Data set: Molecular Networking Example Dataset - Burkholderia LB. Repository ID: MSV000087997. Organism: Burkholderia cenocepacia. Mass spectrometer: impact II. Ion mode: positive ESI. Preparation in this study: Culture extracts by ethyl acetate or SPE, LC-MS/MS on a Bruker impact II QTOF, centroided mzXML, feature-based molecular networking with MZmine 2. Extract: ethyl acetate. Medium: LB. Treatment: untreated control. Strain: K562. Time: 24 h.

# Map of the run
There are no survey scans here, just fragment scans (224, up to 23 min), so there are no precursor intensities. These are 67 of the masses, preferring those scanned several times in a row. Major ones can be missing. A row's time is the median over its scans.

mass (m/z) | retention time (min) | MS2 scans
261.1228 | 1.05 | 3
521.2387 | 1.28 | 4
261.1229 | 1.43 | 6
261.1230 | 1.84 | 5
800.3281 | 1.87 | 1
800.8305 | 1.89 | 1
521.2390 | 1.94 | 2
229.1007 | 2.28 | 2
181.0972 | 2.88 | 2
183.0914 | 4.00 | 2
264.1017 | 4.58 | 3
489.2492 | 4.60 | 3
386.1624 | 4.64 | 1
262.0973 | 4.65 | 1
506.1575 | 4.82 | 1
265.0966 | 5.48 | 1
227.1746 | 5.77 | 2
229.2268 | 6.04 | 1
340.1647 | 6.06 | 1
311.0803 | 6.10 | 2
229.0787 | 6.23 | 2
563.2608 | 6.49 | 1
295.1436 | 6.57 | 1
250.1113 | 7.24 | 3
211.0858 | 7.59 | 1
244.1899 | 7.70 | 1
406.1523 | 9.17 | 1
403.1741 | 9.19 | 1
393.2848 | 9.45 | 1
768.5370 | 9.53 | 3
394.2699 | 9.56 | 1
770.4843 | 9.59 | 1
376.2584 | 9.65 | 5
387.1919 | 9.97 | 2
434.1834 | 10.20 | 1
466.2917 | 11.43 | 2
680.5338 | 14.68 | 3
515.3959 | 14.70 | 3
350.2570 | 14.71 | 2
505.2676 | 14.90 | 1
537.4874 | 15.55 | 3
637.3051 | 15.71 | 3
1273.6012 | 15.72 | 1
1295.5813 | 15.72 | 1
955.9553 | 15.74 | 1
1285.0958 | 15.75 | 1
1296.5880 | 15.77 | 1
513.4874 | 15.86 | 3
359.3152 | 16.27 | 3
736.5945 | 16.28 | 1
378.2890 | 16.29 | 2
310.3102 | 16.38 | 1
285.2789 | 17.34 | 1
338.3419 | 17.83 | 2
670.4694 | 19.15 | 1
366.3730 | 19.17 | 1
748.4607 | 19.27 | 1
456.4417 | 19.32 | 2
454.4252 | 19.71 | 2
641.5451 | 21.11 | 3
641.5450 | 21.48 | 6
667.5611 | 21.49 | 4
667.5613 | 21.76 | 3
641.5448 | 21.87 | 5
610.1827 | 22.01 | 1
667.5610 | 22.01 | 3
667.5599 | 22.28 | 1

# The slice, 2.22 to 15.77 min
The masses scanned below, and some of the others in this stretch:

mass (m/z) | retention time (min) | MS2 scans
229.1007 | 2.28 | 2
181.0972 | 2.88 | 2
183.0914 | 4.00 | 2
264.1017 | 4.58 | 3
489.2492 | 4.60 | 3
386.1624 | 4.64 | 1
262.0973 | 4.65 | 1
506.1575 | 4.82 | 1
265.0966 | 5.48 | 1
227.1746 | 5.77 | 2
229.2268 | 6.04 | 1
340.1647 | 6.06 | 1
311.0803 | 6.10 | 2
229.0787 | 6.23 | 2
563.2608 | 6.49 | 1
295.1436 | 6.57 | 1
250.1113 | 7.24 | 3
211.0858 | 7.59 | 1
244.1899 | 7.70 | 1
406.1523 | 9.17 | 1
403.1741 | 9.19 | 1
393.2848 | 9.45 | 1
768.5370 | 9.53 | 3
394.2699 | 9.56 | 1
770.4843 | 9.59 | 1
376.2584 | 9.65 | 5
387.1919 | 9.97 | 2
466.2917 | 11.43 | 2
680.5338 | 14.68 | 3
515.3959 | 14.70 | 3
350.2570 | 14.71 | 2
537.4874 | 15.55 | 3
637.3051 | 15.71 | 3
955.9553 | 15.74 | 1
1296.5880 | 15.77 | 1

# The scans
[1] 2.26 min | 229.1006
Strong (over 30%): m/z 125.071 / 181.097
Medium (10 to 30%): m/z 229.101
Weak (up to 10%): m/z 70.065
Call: Precursor loses CH4S to 181.097. Peaks explained: 181.097 C9H13N2O2+, 125.071 C6H9N2O+. Tentatively cyclo(methionylpropyl), CSCCC1NC(=O)C2CCCN2C1=O or a related isomer (C10H16N2O2S, [M+H]+). Confidence 0.60.

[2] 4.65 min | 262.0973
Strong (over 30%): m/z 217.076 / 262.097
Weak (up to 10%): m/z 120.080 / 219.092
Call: Precursor loses HNCO to 219.092, CH3NO to 217.076. Fragments: 219.092 C15H11N2+, 217.076 C15H9N2+. [M+H]+ of C16H11N3O; best candidate, uncertain: 10H-indolo[3,2-b]quinoline-11-carboxamide, NC(=O)c1c2ccccc2nc2c1[nH]c1ccccc12. Confidence 0.63.
Possible structures for C16H11N3O [M+H]+ (probability):
  10H-indolo[3,2-b]quinoline-11-carboxamide, NC(=O)c1c2ccccc2nc2c1[nH]c1ccccc12 (63%)
  not listed (37%)

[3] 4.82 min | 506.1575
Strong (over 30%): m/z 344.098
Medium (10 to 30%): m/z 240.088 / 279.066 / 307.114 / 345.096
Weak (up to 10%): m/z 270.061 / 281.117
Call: Tentative formulas, best first: C23H28N3O8S+, score 0.10.

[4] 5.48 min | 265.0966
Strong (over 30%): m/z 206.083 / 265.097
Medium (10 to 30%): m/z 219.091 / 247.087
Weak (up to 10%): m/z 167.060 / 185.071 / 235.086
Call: Precursor loses H2O to 247.087, CH2O2 to 219.091. Assigned ions: 247.087 C16H11N2O+, 219.091 C15H11N2+, 185.071 C11H9N2O+, 167.060 C11H7N2+. [M+H]+ of C16H12N2O2, probably Perlolyrine, OCc1ccc(-c2nccc3c2[nH]c2ccccc23)o1. Confidence 0.73.
Possible structures for C16H12N2O2 [M+H]+ (probability):
  Perlolyrine, OCc1ccc(-c2nccc3c2[nH]c2ccccc23)o1 (73%)
  not listed (27%)

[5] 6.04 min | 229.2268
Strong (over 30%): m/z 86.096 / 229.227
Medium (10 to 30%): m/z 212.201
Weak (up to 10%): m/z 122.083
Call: Precursor loses NH3 to 212.201. Assigned product ions: 212.201 C13H26NO+, 86.096 C5H12N+. Tentatively N-(5-aminopentyl)octanamide, CCCCCCCC(=O)NCCCCCN or a related isomer (C13H28N2O, [M+H]+). This structure is predicted, not taken from a compound database. Confidence 0.71. Class: Carboximidic acids and derivatives.

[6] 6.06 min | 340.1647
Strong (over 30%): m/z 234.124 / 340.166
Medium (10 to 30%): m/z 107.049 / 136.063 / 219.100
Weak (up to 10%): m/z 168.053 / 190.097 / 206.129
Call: Assigned product ions: 234.124 C12H16N3O2+, 219.100 C13H15O3+, 107.049 C7H7O+. Ion C19H22N3O3+, likely [M+H]+ of C19H21N3O3; structure open. Confidence 0.81.

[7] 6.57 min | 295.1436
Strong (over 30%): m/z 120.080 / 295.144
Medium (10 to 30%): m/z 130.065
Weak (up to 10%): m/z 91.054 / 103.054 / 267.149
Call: Fragments: 267.149 C17H19N2O+, 130.065 C9H8N+, 120.080 C8H10N+, 103.054 C8H7+, 91.054 C7H7+. Ion C18H19N2O2+, likely [M+H]+ of C18H18N2O2; structure open. Confidence 0.71.

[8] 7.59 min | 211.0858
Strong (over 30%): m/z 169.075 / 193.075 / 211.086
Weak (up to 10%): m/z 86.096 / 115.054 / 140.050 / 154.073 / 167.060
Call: Precursor loses H2O to 193.075, C2H2O to 169.075. Assigned ions: 193.075 C13H9N2+, 169.075 C11H9N2+, 167.060 C11H7N2+. [M+H]+ of C13H10N2O, probably 1-acetyl beta carboline, CC(=O)c1nccc2c1[nH]c1ccccc12. Confidence 0.74.
Possible structures for C13H10N2O [M+H]+ (probability):
  1-acetyl beta carboline, CC(=O)c1nccc2c1[nH]c1ccccc12 (74%)
  1-(3H-benzo[e]benzimidazol-2-yl)ethanone, CC(=O)c1nc2c(ccc3ccccc32)[nH]1 (5%)
  not listed (21%)

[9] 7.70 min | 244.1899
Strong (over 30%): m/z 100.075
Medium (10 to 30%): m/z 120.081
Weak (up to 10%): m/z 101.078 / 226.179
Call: Ion C13H26NO3+, likely [M+H]+ of C13H25NO3; structure open. Confidence 0.83.

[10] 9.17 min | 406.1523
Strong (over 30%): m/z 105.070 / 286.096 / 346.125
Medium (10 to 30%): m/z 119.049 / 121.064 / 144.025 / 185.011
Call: No confident match or formula.

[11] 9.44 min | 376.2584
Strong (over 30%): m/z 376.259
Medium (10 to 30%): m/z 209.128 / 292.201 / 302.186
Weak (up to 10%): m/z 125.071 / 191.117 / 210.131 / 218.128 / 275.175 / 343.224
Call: [M+H]+ of C21H33N3O3; best candidate, uncertain: CC(C)(C)C(=O)Nc1cc(NC(=O)C(C)(C)C)cc(NC(=O)C(C)(C)C)c1. Confidence 0.69.
Possible structures for C21H33N3O3 [M+H]+ (probability):
  CC(C)(C)C(=O)Nc1cc(NC(=O)C(C)(C)C)cc(NC(=O)C(C)(C)C)c1 (69%)
  not listed (31%)

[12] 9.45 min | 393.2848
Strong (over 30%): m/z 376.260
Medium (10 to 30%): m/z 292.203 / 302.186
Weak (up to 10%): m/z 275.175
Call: Precursor loses NH3 to 376.260. Fragments: 376.260 C21H34N3O3+, 292.203 C16H26N3O2+, 275.175 C16H23N2O2+. [M+NH4]+ of C21H33N3O3; best candidate, uncertain: CC(C)(C)C(=O)Nc1cc(NC(=O)C(C)(C)C)cc(NC(=O)C(C)(C)C)c1. Confidence 0.65.
Possible structures for C21H33N3O3 [M+NH4]+ (probability):
  CC(C)(C)C(=O)Nc1cc(NC(=O)C(C)(C)C)cc(NC(=O)C(C)(C)C)c1 (65%)
  not listed (35%)

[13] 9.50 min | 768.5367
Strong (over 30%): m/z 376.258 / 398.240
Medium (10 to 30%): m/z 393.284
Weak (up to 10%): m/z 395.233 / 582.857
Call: Comes out with scan 12, and the two masses fit one molecule, C21H33N3O3, as [M+NH4]+ there and [2M+NH4]+ here. So this ion is probably C42H70N7O6+.

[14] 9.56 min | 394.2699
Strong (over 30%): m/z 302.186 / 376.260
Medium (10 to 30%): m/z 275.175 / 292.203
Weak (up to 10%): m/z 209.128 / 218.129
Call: Precursor loses H2O to 376.260. Ion C21H36N3O4+, likely [M+H]+ of C21H35N3O4; structure open. Confidence 0.79.
Possible structures for C21H35N3O4 [M+H]+ (probability):
  CC(C)(C)C(=O)NCC1OC(Cc2cc(CN3CCCCC3)on2)CCC1O (in silico) (10%)
  not listed (90%)

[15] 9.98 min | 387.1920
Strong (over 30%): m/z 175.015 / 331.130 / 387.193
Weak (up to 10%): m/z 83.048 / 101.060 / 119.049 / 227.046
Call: Precursor loses C4H8 to 331.130. Tentative composition C21H27N2O5+. Confidence 0.75.

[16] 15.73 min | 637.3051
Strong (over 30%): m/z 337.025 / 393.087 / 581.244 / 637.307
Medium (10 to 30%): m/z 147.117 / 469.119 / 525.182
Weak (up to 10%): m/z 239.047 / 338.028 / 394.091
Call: Precursor loses C4H8 to 581.244. Tentative composition C33H51O8P2+. A better scan would help confirm this. Confidence 0.75.

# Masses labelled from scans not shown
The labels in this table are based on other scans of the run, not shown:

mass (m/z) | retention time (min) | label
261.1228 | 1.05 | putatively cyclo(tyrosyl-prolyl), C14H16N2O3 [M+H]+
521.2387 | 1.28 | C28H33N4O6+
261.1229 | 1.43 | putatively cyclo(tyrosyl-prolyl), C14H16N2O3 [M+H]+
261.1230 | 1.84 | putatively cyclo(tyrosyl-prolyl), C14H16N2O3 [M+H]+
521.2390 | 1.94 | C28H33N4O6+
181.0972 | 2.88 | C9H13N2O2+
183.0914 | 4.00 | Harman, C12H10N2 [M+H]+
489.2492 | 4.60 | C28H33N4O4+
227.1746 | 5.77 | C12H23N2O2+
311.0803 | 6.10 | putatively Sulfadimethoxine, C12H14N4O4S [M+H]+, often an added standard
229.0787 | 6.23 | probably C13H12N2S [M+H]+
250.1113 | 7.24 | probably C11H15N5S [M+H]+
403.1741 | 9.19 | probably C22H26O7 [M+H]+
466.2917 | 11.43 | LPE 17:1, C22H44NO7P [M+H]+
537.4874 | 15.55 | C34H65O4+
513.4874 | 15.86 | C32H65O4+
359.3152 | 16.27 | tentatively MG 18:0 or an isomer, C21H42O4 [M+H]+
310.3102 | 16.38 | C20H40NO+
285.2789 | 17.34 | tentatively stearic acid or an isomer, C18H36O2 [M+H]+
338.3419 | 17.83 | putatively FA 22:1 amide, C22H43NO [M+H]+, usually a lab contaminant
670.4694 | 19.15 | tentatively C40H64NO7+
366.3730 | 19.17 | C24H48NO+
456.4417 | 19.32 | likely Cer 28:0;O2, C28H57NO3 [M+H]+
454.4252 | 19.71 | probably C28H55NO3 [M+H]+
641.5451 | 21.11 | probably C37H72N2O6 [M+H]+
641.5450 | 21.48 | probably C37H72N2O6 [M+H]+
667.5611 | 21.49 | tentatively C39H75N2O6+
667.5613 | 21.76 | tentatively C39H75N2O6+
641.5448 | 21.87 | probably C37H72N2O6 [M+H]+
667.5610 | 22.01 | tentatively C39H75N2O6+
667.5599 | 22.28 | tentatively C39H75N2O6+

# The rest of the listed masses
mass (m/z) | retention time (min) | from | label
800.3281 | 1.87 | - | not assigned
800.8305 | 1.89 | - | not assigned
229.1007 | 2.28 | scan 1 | tentatively cyclo(methionylpropyl) or an isomer, C10H16N2O2S [M+H]+
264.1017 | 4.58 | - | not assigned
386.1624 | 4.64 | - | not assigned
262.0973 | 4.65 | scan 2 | tentatively 10H-indolo[3,2-b]quinoline-11-carboxamide, C16H11N3O [M+H]+
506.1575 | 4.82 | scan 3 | not assigned
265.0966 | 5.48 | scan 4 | likely Perlolyrine, C16H12N2O2 [M+H]+
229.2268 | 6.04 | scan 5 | tentatively N-(5-aminopentyl)octanamide or an isomer, C13H28N2O [M+H]+
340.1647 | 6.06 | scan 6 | probably C19H21N3O3 [M+H]+
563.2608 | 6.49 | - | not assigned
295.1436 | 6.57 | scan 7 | probably C18H18N2O2 [M+H]+
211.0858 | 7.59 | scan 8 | likely 1-acetyl beta carboline, C13H10N2O [M+H]+
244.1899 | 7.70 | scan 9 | probably C13H25NO3 [M+H]+
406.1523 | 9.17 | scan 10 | not assigned
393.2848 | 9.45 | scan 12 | tentatively CC(C)(C)C(=O)Nc1cc(NC(=O)C(C)(C)C)cc(NC(=O)C(C)(C)C)c1, C21H33N3O3 [M+NH4]+, usually a lab contaminant
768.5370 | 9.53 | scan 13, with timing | probably [2M+NH4]+ of the molecule that gives 393.2848 (C21H33N3O3), usually a lab contaminant
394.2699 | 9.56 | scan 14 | probably C21H35N3O4 [M+H]+
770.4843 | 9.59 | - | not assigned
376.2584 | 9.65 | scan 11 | tentatively CC(C)(C)C(=O)Nc1cc(NC(=O)C(C)(C)C)cc(NC(=O)C(C)(C)C)c1, C21H33N3O3 [M+H]+, usually a lab contaminant
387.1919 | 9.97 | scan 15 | tentatively C21H27N2O5+
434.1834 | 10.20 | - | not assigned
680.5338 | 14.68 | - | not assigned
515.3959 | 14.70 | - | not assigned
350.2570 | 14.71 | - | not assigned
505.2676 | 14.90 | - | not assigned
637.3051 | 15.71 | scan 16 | tentatively C33H51O8P2+
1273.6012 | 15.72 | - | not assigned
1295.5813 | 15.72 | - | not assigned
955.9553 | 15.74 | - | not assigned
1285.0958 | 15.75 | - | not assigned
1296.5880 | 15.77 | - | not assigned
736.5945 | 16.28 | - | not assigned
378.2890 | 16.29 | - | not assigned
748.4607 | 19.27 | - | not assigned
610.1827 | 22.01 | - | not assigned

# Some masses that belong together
- At 9.45 min, 2 masses probably come from one molecule, tentatively CC(C)(C)C(=O)Nc1cc(NC(=O)C(C)(C)C)cc(NC(=O)C(C)(C)C)c1 (C21H33N3O3), usually a lab contaminant: 393.2848 [M+NH4]+ and 768.5370 [2M+NH4]+.